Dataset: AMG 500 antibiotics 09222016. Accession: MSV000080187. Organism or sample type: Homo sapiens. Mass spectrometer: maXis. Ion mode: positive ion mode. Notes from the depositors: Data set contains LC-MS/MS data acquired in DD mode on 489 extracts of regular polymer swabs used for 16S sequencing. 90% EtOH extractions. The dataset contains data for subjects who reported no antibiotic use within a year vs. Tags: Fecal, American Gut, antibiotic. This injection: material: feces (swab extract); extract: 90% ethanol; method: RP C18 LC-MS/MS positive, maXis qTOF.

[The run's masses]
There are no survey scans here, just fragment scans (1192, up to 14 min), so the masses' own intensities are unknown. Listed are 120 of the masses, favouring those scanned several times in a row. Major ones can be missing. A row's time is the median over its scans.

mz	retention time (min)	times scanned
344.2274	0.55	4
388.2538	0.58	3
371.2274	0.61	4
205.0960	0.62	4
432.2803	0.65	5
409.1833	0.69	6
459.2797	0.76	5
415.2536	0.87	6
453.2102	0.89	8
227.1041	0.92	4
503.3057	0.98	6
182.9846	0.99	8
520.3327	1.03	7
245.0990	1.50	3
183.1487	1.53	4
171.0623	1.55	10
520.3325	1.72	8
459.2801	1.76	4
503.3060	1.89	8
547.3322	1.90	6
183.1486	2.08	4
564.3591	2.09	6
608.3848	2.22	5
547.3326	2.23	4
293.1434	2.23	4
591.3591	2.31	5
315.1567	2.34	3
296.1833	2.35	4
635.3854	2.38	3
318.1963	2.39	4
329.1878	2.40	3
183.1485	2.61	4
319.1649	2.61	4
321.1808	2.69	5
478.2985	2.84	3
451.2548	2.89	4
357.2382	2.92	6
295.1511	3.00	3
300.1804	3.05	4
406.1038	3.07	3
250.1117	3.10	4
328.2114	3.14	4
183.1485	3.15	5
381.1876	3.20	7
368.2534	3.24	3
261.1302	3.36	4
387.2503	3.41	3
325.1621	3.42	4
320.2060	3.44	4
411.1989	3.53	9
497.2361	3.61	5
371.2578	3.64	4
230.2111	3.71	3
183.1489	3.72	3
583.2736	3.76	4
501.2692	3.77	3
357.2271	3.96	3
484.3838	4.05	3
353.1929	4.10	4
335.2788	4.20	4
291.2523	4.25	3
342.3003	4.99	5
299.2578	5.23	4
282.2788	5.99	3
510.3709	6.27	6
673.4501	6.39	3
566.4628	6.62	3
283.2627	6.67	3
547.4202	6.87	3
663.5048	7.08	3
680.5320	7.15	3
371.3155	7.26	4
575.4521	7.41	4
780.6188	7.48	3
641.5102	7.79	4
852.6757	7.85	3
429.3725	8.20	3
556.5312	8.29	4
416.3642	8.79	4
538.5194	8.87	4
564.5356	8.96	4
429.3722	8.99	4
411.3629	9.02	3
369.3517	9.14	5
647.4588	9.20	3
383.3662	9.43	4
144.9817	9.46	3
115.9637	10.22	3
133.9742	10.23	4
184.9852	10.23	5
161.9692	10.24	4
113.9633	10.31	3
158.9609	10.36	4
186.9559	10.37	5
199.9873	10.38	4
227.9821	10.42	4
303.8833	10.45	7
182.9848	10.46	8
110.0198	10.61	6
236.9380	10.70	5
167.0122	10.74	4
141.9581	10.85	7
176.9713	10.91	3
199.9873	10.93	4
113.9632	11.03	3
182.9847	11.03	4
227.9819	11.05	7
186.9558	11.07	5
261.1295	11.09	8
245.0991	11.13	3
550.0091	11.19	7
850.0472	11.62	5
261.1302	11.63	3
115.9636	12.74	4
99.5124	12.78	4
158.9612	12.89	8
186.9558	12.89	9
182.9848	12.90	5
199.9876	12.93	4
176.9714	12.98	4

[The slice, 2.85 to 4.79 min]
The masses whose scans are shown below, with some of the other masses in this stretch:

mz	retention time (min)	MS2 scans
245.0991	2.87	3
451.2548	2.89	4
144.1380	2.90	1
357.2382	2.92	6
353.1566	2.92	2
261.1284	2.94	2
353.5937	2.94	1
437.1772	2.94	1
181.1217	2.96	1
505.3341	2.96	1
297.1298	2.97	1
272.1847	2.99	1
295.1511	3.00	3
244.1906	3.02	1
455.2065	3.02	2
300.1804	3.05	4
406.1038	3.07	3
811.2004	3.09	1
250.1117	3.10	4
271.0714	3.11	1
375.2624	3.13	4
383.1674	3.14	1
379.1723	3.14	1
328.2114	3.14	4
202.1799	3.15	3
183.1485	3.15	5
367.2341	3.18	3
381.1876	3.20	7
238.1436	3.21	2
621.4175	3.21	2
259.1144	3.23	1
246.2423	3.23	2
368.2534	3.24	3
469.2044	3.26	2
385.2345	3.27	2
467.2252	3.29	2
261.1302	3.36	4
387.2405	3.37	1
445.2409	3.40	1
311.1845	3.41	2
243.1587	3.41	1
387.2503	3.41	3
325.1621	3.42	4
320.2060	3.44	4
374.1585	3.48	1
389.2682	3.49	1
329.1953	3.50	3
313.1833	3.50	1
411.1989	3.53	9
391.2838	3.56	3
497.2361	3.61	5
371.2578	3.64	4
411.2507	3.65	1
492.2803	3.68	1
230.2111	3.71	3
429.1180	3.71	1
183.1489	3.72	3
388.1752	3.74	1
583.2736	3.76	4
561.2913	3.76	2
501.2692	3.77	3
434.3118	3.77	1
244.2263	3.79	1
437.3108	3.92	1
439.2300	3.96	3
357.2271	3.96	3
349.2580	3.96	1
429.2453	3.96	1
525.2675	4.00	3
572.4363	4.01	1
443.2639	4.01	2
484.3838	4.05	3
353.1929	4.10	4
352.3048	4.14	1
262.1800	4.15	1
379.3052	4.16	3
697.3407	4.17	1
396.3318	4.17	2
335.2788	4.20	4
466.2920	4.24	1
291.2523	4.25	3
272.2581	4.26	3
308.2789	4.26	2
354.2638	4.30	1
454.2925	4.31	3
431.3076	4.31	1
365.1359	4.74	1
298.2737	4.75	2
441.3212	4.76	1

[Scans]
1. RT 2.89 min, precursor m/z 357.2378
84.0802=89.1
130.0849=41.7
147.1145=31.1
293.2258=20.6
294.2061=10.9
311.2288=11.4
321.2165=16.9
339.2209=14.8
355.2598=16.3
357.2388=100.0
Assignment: Neutral losses: 2 H2O to 321.2165. Low-mass fragments fit 84.0802 C5H10N+.

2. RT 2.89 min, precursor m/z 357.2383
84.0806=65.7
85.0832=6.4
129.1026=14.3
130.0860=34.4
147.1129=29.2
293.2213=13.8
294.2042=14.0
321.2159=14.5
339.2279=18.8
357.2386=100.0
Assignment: C18H33N2O5+; most likely C18H32N2O5 as [M+H]+. No structure assigned.
Peak formulas, by exact mass: 84.0806: C5H10N+ | 129.1026: C6H13N2O+ | 130.0860: C6H12NO2+ | 147.1129: C6H15N2O2+ | 293.2213: C17H29N2O2+ (loss of CH2O2 + H2O) | 294.2042: C17H28NO3+ (loss of CH5NO2) | 321.2159: C18H29N2O3+ (loss of 2 H2O) | 339.2279: C18H31N2O4+ (loss of H2O) | 357.2386: precursor

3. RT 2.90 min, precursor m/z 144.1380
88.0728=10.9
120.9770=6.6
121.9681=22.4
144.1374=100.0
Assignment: Best ion formula, uncertain: C8H18NO+.

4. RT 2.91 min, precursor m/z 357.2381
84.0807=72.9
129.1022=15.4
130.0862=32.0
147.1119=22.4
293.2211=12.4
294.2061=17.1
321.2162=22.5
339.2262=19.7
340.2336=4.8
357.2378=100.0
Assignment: C18H33N2O5+; most likely C18H32N2O5 as [M+H]+. No structure assigned.
Peak formulas, by exact mass: 84.0807: C5H10N+ | 129.1022: C6H13N2O+ | 130.0862: C6H12NO2+ | 147.1119: C6H15N2O2+ | 293.2211: C17H29N2O2+ (loss of CH2O2 + H2O) | 294.2061: C17H28NO3+ (loss of CH5NO2) | 321.2162: C18H29N2O3+ (loss of 2 H2O) | 339.2262: C18H31N2O4+ (loss of H2O) | 357.2378: precursor

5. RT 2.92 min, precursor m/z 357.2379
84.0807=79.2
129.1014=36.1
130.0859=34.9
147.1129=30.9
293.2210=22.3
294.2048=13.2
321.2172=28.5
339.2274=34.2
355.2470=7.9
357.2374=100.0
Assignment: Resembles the [M+H]+ spectrum of FA 10:1 amide of lysine (m/z 299.2329); the precursor differs by +C2H2O2. That gives C18H32N2O5 ([M+H]+). The formula is firmer than the structure.
Peak formulas, by exact mass: 84.0807: C5H10N+ | 129.1014: C6H13N2O+ | 130.0859: C6H12NO2+ | 147.1129: C6H15N2O2+ | 294.2048: C17H28NO3+ (loss of CH5NO2) | 321.2172: C18H29N2O3+ (loss of 2 H2O) | 339.2274: C18H31N2O4+ (loss of H2O) | 357.2374: precursor

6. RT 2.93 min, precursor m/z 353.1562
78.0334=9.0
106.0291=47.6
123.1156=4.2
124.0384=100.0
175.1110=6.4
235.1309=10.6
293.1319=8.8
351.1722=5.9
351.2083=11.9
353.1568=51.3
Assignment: Best ion formula, uncertain: C16H26NaO7+. A better scan would help confirm this. Some main peaks are unassigned, so the spectrum may be mixed.

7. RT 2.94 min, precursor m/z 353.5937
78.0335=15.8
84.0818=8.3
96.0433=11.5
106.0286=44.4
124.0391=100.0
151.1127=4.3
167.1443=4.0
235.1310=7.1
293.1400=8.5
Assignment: Low-mass fragments fit 124.0391 C6H6NO2+, 78.0335 C5H4N+.

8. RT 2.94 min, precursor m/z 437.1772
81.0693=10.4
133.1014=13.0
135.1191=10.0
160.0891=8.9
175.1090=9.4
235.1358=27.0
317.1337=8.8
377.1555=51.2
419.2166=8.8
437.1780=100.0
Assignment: Best ion formula, uncertain: C20H30NaO9+.

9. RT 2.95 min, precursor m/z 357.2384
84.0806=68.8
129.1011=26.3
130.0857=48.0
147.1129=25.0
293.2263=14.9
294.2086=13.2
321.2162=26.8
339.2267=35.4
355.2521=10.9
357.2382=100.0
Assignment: C18H33N2O5+; most likely C18H32N2O5 as [M+H]+. No structure assigned.
Peak formulas, by exact mass: 84.0806: C5H10N+ | 129.1011: C6H13N2O+ | 130.0857: C6H12NO2+ | 147.1129: C6H15N2O2+ | 321.2162: C18H29N2O3+ (loss of 2 H2O) | 339.2267: C18H31N2O4+ (loss of H2O) | 357.2382: precursor

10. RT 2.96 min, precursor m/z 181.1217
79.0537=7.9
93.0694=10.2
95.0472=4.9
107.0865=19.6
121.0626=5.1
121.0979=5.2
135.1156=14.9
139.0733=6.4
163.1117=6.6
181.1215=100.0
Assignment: C11H17O2+; most likely C11H16O2 as [M+H]+. No structure assigned.

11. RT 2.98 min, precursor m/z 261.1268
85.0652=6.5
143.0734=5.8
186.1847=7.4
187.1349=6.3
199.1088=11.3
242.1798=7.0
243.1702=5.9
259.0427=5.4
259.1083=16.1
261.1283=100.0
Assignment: Low-mass fragments fit 85.0652 C5H9O+.

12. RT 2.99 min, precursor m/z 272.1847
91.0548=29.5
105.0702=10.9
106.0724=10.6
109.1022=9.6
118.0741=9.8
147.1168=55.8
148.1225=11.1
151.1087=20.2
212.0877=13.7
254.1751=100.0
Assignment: C14H26NO4+; most likely C14H25NO4 as [M+H]+. No structure assigned.
Peak formulas, by exact mass: 91.0548: C7H7+ | 105.0702: C8H9+ | 147.1168: C11H15+ | 254.1751: C14H24NO3+ (loss of H2O)

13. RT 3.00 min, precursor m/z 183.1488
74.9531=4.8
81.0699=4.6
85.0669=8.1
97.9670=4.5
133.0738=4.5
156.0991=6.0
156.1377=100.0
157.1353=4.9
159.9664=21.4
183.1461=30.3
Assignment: C10H19N2O+; most likely C10H18N2O as [M+H]+. No structure assigned.
Chance of each structure for C10H18N2O [M+H]+: 2-methyl-2-(oxolan-2-ylmethylamino)butanenitrile, CCC(C)(C#N)NCC1CCCO1: 0.04 | 2-(oxolan-2-ylmethylamino)pentanenitrile, CCCC(C#N)NCC1CCCO1: 0.03 | CN(CC1CCCO1)C(C)(C)C#N: 0.03 | not listed: 0.90
Peak formulas, by exact mass: 81.0699: C6H9+ | 156.1377: C9H18NO+ (loss of HCN)

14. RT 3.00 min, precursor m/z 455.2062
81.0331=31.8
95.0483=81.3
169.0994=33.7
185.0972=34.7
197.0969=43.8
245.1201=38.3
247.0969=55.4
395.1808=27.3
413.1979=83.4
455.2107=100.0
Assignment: Unknown.

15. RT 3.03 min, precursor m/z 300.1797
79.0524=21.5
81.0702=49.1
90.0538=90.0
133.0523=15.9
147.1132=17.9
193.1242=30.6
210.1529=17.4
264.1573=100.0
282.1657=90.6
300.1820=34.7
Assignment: Best ion formula, uncertain: C15H26NO5+.

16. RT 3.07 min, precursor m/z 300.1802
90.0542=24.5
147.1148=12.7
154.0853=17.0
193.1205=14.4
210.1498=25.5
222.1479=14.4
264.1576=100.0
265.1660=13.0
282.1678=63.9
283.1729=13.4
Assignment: Ion formula C15H26NO5+; adduct and structure open.
Peak formulas, by exact mass: 90.0542: C3H8NO2+ | 154.0853: C8H12NO2+ | 222.1479: C13H20NO2+ (loss of C2H6O3) | 264.1576: C15H22NO3+ (loss of 2 H2O) | 265.1660: C15H23NO3+• | 282.1678: C15H24NO4+ (loss of H2O)

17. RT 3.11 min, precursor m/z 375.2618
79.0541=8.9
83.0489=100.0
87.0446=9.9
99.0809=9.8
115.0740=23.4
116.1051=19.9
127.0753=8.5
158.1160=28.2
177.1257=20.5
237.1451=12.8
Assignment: Low-mass fragments fit 127.0753 C7H11O2+, 99.0809 C6H11O+, 87.0446 C4H7O2+, 83.0489 C5H7O+, 79.0541 C6H7+.

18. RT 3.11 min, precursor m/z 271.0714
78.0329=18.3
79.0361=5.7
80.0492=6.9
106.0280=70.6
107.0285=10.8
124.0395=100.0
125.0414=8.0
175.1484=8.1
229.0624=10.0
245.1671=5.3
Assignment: Ranked ion formulas (unconfirmed): C14H11N2O4+ 0.51. Top candidate: [M+H]+ of C14H10N2O4. If C14H11N2O4+: assigned ions: 124.0395 C6H6NO2+, 106.0280 C6H4NO+, 80.0492 C5H6N+, 78.0329 C5H4N+.

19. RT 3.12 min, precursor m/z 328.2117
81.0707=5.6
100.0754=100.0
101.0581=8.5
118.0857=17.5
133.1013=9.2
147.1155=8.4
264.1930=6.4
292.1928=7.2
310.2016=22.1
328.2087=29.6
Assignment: Ion formula C17H30NO5+; adduct and structure open.
Peak formulas, by exact mass: 100.0754: C5H10NO+ | 118.0857: C5H12NO2+ | 133.1013: C10H13+ | 147.1155: C11H15+ | 310.2016: C17H28NO4+ (loss of H2O) | 328.2087: precursor

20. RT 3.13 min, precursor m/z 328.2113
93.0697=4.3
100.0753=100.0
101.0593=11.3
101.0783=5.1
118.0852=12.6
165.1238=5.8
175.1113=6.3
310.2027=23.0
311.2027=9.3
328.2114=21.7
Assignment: Ion formula C17H30NO5+; adduct and structure open.
Peak formulas, by exact mass: 93.0697: C7H9+ | 100.0753: C5H10NO+ | 101.0593: C5H9O2+ | 118.0852: C5H12NO2+ | 175.1113: C12H15O+ | 328.2114: precursor

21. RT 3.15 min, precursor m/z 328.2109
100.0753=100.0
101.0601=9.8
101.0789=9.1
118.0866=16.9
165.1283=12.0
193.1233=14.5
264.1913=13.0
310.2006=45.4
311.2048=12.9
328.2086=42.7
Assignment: Ion formula C17H30NO5+; adduct and structure open.
Peak formulas, by exact mass: 100.0753: C5H10NO+ | 101.0601: C5H9O2+ | 118.0866: C5H12NO2+ | 310.2006: C17H28NO4+ (loss of H2O) | 328.2086: precursor

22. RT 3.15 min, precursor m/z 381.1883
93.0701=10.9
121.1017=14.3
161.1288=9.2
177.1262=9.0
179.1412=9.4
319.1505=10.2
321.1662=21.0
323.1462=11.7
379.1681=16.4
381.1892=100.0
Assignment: C18H30NaO7+; most likely C18H30O7 as [M+Na]+. No structure assigned.
Chance of each structure for C18H30O7 [M+Na]+: 2-[6-(2,4-diacetyloxybutyl)-3-methyloxan-2-yl]ethyl acetate, CC(=O)OCCC(CC1CCC(C)C(CCOC(C)=O)O1)OC(C)=O: 0.15 | not listed: 0.85
Peak formulas, by exact mass: 93.0701: C7H9+ | 121.1017: C9H13+ | 177.1262: C12H17O+ | 319.1505: C16H24NaO5+ (loss of C2H6O2) | 321.1662: C16H26NaO5+ (loss of C2H4O2) | 323.1462: C15H24NaO6+ (loss of C3H6O) | 381.1892: precursor

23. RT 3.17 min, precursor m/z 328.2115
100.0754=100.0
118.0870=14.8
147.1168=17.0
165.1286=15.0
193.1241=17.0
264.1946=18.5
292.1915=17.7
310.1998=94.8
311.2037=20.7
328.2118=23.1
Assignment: Ion formula C17H30NO5+; adduct and structure open.
Peak formulas, by exact mass: 100.0754: C5H10NO+ | 147.1168: C11H15+ | 264.1946: C16H26NO2+ (loss of CH2O2 + H2O) | 310.1998: C17H28NO4+ (loss of H2O) | 328.2118: precursor

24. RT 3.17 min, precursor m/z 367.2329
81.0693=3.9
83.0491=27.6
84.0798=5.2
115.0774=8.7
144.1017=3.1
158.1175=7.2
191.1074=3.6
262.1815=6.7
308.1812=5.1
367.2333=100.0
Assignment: Low-mass fragments fit 158.1175 C8H16NO2+, 144.1017 C7H14NO2+, 84.0798 C5H10N+, 83.0491 C5H7O+, 81.0693 C6H9+.

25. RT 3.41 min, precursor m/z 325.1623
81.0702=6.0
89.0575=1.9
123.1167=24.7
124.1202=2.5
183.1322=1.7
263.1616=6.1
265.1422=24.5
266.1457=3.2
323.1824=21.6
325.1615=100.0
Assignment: C15H26NaO6+; most likely C15H26O6 as [M+Na]+. No structure assigned.
Chance of each structure for C15H26O6 [M+Na]+: 2,2-bis(acetyloxymethyl)heptyl acetate, CCCCCC(COC(C)=O)(COC(C)=O)COC(C)=O: 0.08 | (3,6-diacetyloxy-2,4-dimethylheptyl) acetate, CC(=O)OCC(C)C(OC(C)=O)C(C)CC(C)OC(C)=O: 0.08 | not listed: 0.84
Peak formulas, by exact mass: 81.0702: C6H9+ | 123.1167: C9H15+ | 263.1616: C14H24NaO3+ (loss of CH2O3) | 265.1422: C15H21O4+ | 325.1615: precursor

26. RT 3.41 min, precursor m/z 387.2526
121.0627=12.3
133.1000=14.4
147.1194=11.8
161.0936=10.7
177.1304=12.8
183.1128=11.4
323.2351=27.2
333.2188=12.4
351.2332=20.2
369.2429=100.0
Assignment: Ion formula C24H35O4+; adduct and structure open.
Chance of each structure for C24H34O4 [M+H]+: 3,12-Dioxo-5beta-chol-14-en-24-oic Acid, CC(CCC(=O)O)C1CC=C2C3CCC4CC(=O)CCC4(C)C3CC(=O)C21C: 0.09 | 3,12-Dioxochol-4-en-24-oic Acid, CC(CCC(=O)O)C1CCC2C3CCC4=CC(=O)CCC4(C)C3CC(=O)C12C: 0.08 | 7,12-Dioxochol-5-en-24-oic Acid, CC(CCC(=O)O)C1CCC2C3C(=O)C=C4CCCCC4(C)C3CC(=O)C12C: 0.06 | 1,7-Dioxo-5beta-chol-2-en-24-oic acid, CC(CCC(=O)O)C1CCC2C3C(=O)CC4CC=CC(=O)C4(C)C3CCC12C: 0.05 | 3,12-Dioxo-5beta-chol-8(14)-en-24-oic Acid, CC(CCC(=O)O)C1CCC2=C3CCC4CC(=O)CCC4(C)C3CC(=O)C21C: 0.05 | not listed: 0.67
Peak formulas, by exact mass: 133.1000: C10H13+ | 323.2351: C23H31O+ (loss of CH2O2 + H2O) | 333.2188: C24H29O+ (loss of 3 H2O) | 369.2429: C24H33O3+ (loss of H2O)

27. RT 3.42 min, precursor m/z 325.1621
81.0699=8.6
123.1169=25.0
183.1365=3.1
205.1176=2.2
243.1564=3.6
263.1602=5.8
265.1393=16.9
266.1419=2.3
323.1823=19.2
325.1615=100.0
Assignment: C15H26NaO6+; most likely C15H26O6 as [M+Na]+. No structure assigned.
Chance of each structure for C15H26O6 [M+Na]+: 2,2-bis(acetyloxymethyl)heptyl acetate, CCCCCC(COC(C)=O)(COC(C)=O)COC(C)=O: 0.08 | (3,6-diacetyloxy-2,4-dimethylheptyl) acetate, CC(=O)OCC(C)C(OC(C)=O)C(C)CC(C)OC(C)=O: 0.08 | not listed: 0.84
Peak formulas, by exact mass: 81.0699: C6H9+ | 123.1169: C9H15+ | 183.1365: C11H19O2+ | 243.1564: C11H24NaO4+ (loss of C4H2O2) | 263.1602: C14H24NaO3+ (loss of CH2O3) | 265.1393: C13H22NaO4+ (loss of C2H4O2) | 325.1615: precursor

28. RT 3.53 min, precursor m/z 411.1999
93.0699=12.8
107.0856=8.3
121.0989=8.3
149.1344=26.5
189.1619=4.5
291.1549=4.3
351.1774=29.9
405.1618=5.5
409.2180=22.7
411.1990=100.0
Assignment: C19H32NaO8+; most likely C19H32O8 as [M+Na]+. No structure assigned.
Peak formulas, by exact mass: 93.0699: C7H9+ | 107.0856: C8H11+ | 291.1549: C15H24NaO4+ | 351.1774: C17H28NaO6+ (loss of C2H4O2) | 411.1990: precursor

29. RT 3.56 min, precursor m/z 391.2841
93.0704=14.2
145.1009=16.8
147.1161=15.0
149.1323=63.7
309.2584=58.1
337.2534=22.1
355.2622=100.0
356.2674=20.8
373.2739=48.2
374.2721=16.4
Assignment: C24H39O4+; most likely C24H38O4 as [M+H]+. No structure assigned. Likely class: Steroids and steroid derivatives.
Chance of each structure for C24H38O4 [M+H]+: 12-Ketolithocholic acid, CC(CCC(=O)O)C1CCC2C3CCC4CC(O)CCC4(C)C3CC(=O)C12C: 0.21 | 3beta-Hydroxy-11-oxo-5beta-cholan-24-oic Acid, CC(CCC(=O)O)C1CCC2C3CCC4CC(O)CCC4(C)C3C(=O)CC12C: 0.06 | 3a,7k-chenodeoxy-cholic-acid, CC(CCC(=O)O)C1CCC2C3C(=O)CC4CC(O)CCC4(C)C3CCC12C: 0.06 | 7beta-Hydroxy-12-oxo-5beta-cholan-24-oic Acid, CC(CCC(=O)O)C1CCC2C3C(O)CC4CCCCC4(C)C3CC(=O)C12C: 0.03 | not listed: 0.64
Peak formulas, by exact mass: 93.0704: C7H9+ | 145.1009: C11H13+ | 147.1161: C11H15+ | 149.1323: C11H17+ | 355.2622: C24H35O2+ (loss of 2 H2O) | 373.2739: C24H37O3+ (loss of H2O)

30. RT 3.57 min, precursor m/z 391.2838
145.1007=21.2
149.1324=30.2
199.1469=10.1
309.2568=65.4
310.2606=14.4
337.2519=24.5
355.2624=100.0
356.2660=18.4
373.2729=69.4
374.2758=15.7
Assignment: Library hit: 12-Ketolithocholic acid; C24H38O4; [M+H]+; O=C1CC2C(CCC3CC(O)CCC32C)C2CCC(C(C)CCC(=O)O)C12C.
Peak formulas, by exact mass: 145.1007: C11H13+ | 149.1324: C11H17+ | 199.1469: C15H19+ | 309.2568: C23H33+ | 337.2519: C24H33O+ (loss of 3 H2O) | 355.2624: C24H35O2+ (loss of 2 H2O) | 373.2729: C24H37O3+ (loss of H2O)

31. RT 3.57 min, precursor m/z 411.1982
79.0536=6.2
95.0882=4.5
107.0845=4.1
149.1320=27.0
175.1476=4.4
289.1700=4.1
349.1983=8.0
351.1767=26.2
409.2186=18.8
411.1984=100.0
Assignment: C19H32NaO8+; most likely C19H32O8 as [M+Na]+. No structure assigned.
Peak formulas, by exact mass: 79.0536: C6H7+ | 107.0845: C8H11+ | 149.1320: C11H17+ | 175.1476: C13H19+ | 349.1983: C18H30NaO5+ (loss of CH2O3) | 351.1767: C17H28NaO6+ (loss of C2H4O2) | 411.1984: precursor

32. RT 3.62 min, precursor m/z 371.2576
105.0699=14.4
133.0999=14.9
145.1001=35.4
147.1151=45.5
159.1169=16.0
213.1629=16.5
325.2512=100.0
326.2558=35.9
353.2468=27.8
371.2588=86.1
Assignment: Ion formula C24H35O3+; adduct and structure open.
Chance of each structure for C24H36O4 [M+H-H2O]+: 3,12-Diketocholanic acid, CC(CCC(=O)O)C1CCC2C3CCC4CC(=O)CCC4(C)C3CC(=O)C12C: 0.42 | not listed: 0.58
Peak formulas, by exact mass: 105.0699: C8H9+ | 133.0999: C10H13+ | 145.1001: C11H13+ | 159.1169: C12H15+ | 213.1629: C16H21+ | 325.2512: C23H33O+ (loss of CH2O2) | 353.2468: C24H33O2+ (loss of H2O) | 371.2588: precursor

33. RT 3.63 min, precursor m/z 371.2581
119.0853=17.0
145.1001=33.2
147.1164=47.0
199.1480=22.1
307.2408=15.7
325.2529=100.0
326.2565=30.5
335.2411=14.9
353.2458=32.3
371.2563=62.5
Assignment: Ion formula C24H35O3+; adduct and structure open.
Peak formulas, by exact mass: 119.0853: C9H11+ | 145.1001: C11H13+ | 147.1164: C11H15+ | 199.1480: C15H19+ | 307.2408: C23H31+ (loss of CH2O2 + H2O) | 325.2529: C23H33O+ (loss of CH2O2) | 353.2458: C24H33O2+ (loss of H2O) | 371.2563: precursor

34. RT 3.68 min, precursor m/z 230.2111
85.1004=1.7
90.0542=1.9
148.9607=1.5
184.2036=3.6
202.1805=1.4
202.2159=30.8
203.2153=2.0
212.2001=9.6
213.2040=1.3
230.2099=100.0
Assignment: C13H28NO2+; most likely C13H27NO2 as [M+H]+. No structure assigned.
Peak formulas, by exact mass: 85.1004: C6H13+ | 90.0542: C3H8NO2+ | 202.1805: C11H24NO2+ (loss of C2H4) | 202.2159: C12H28NO+ (loss of CO) | 212.2001: C13H26NO+ (loss of H2O) | 230.2099: precursor

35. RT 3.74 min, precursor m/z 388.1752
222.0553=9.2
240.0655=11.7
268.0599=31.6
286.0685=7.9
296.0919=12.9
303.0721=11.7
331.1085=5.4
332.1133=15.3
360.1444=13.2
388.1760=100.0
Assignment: C21H26NO6+; most likely C21H25NO6 as [M+H]+. No structure assigned.

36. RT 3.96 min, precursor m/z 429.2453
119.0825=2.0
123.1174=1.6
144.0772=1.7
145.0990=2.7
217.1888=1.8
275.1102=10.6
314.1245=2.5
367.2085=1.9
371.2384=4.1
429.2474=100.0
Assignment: Unknown.

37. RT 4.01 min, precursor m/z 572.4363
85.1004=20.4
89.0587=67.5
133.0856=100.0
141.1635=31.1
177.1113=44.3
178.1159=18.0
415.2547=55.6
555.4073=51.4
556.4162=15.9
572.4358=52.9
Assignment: Tentatively CCCCCCCCCCOCCOCCOCCOCCOCCOCCOCCOCCOCCO or a related isomer (C28H58O10, [M+NH4]+).
Chance of each structure for C28H58O10 [M+NH4]+: CCCCCCCCCCOCCOCCOCCOCCOCCOCCOCCOCCOCCO: 0.38 | not listed: 0.62
Peak formulas, by exact mass: 85.1004: C6H13+ | 89.0587: C4H9O2+ | 133.0856: C6H13O3+ | 141.1635: C10H21+ | 177.1113: C8H17O4+ | 415.2547: C18H39O10+ | 555.4073: C28H59O10+ (loss of NH3) | 572.4358: precursor

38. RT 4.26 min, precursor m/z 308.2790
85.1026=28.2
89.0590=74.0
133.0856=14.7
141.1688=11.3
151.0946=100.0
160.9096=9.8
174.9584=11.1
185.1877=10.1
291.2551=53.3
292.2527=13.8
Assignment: Best ion formula, uncertain: C16H38NO4+. Another ion of the same compound would help confirm this.

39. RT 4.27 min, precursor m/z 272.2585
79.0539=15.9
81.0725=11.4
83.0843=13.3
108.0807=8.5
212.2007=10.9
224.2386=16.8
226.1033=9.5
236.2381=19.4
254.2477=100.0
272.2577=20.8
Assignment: Ion formula C16H34NO2+; adduct and structure open.
Peak formulas, by exact mass: 79.0539: C6H7+ | 108.0807: C7H10N+ | 212.2007: C13H26NO+ (loss of C3H8O) | 254.2477: C16H32NO+ (loss of H2O) | 272.2577: precursor

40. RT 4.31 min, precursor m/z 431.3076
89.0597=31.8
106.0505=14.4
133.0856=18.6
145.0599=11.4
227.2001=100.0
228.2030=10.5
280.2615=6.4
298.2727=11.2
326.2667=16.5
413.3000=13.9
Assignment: Low-mass fragments fit 145.0599 C5H9N2O3+, 133.0856 C6H13O3+, 89.0597 C4H9O2+.

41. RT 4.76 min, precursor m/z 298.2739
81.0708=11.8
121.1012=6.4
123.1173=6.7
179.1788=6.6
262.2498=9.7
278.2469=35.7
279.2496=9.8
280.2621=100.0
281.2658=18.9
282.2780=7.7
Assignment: Ion formula C18H36NO2+; adduct and structure open.
Chance of each structure for C18H35NO2 [M+H]+: Cassine, CC(=O)CCCCCCCCCCC1CCC(O)C(C)N1: 0.07 | not listed: 0.93
Peak formulas, by exact mass: 121.1012: C9H13+ | 123.1173: C9H15+ | 179.1788: C13H23+ | 280.2621: C18H34NO+ (loss of H2O)

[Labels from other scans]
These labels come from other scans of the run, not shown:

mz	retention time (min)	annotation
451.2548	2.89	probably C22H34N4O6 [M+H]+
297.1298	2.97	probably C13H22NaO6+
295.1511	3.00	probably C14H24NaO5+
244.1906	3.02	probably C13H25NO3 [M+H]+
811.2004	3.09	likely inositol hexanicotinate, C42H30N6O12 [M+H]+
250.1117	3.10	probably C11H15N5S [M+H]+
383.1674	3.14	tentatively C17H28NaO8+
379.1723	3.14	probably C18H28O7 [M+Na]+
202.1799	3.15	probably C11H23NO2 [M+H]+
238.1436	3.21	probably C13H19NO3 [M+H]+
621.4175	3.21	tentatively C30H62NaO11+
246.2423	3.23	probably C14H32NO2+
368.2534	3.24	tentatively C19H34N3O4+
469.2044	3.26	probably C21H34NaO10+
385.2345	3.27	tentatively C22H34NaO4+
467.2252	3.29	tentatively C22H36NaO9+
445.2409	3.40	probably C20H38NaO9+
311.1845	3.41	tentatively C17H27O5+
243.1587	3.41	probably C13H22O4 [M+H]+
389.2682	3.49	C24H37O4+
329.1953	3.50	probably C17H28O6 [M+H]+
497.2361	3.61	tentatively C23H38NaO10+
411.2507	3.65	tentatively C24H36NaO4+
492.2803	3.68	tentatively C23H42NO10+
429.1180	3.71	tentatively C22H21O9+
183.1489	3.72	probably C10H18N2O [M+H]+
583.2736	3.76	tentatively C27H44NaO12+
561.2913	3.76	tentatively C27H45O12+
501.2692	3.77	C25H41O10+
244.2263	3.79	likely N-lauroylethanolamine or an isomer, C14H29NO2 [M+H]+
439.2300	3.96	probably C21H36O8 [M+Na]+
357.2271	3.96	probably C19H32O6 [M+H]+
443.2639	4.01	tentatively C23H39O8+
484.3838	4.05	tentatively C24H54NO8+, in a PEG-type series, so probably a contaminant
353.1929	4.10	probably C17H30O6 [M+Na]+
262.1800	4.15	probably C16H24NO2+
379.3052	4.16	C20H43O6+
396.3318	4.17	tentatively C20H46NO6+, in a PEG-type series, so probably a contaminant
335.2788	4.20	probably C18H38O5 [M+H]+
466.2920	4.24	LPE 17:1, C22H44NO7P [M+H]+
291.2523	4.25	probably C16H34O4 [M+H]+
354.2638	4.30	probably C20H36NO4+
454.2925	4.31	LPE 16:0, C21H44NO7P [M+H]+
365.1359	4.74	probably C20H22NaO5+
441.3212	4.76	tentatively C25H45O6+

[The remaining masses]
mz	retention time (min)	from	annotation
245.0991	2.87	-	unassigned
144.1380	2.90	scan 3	tentatively C8H18NO+
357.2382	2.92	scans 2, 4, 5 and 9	probably C18H32N2O5 [M+H]+
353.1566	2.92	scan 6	tentatively C16H26NaO7+ (the spectrum may be mixed)
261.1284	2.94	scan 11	unassigned
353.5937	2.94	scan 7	unassigned
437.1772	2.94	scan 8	tentatively C20H30NaO9+
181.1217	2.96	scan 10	probably C11H16O2 [M+H]+
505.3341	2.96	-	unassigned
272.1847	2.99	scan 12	probably C14H25NO4 [M+H]+
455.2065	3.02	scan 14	unassigned
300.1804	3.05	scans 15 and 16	tentatively C15H26NO5+
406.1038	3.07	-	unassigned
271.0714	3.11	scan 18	unassigned
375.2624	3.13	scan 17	unassigned
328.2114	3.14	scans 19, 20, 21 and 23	C17H30NO5+
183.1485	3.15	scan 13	probably C10H18N2O [M+H]+
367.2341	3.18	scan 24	unassigned
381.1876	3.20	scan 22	probably C18H30O7 [M+Na]+
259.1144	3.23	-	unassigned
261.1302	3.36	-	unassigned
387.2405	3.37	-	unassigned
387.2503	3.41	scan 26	C24H35O4+
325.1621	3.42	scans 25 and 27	probably C15H26O6 [M+Na]+
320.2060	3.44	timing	probably [M+NH4]+ of the molecule that gives 325.1621 (C15H26O6)
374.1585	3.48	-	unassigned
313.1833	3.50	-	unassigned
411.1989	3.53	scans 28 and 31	probably C19H32O8 [M+Na]+
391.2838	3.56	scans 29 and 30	putatively 12-Ketolithocholic acid, C24H38O4 [M+H]+
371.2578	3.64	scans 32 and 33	C24H35O3+
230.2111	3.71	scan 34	probably C13H27NO2 [M+H]+
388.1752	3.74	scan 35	probably C21H25NO6 [M+H]+
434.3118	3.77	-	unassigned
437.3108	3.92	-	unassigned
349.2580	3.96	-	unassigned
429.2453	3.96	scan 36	unassigned
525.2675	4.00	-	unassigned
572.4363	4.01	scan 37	tentatively CCCCCCCCCCOCCOCCOCCOCCOCCOCCOCCOCCOCCO or an isomer, C28H58O10 [M+NH4]+, usually a lab contaminant
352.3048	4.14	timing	probably [M+NH4]+ of the molecule that gives 335.2788 (C18H38O5)
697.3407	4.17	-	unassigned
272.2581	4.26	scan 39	C16H34NO2+
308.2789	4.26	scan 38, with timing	probably [M+NH4]+ of the molecule that gives 291.2523 (C16H34O4)
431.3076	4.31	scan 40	unassigned
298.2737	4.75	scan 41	C18H36NO2+

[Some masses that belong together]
- At 3.42 min, 2 masses probably come from one molecule, C15H26O6: 325.1621 [M+Na]+ and 320.2060 [M+NH4]+.
- At 4.20 min, 2 masses probably come from one molecule, C18H38O5: 335.2788 [M+H]+ and 352.3048 [M+NH4]+.
- At 4.25 min, 2 masses probably come from one molecule, C16H34O4: 291.2523 [M+H]+ and 308.2789 [M+NH4]+.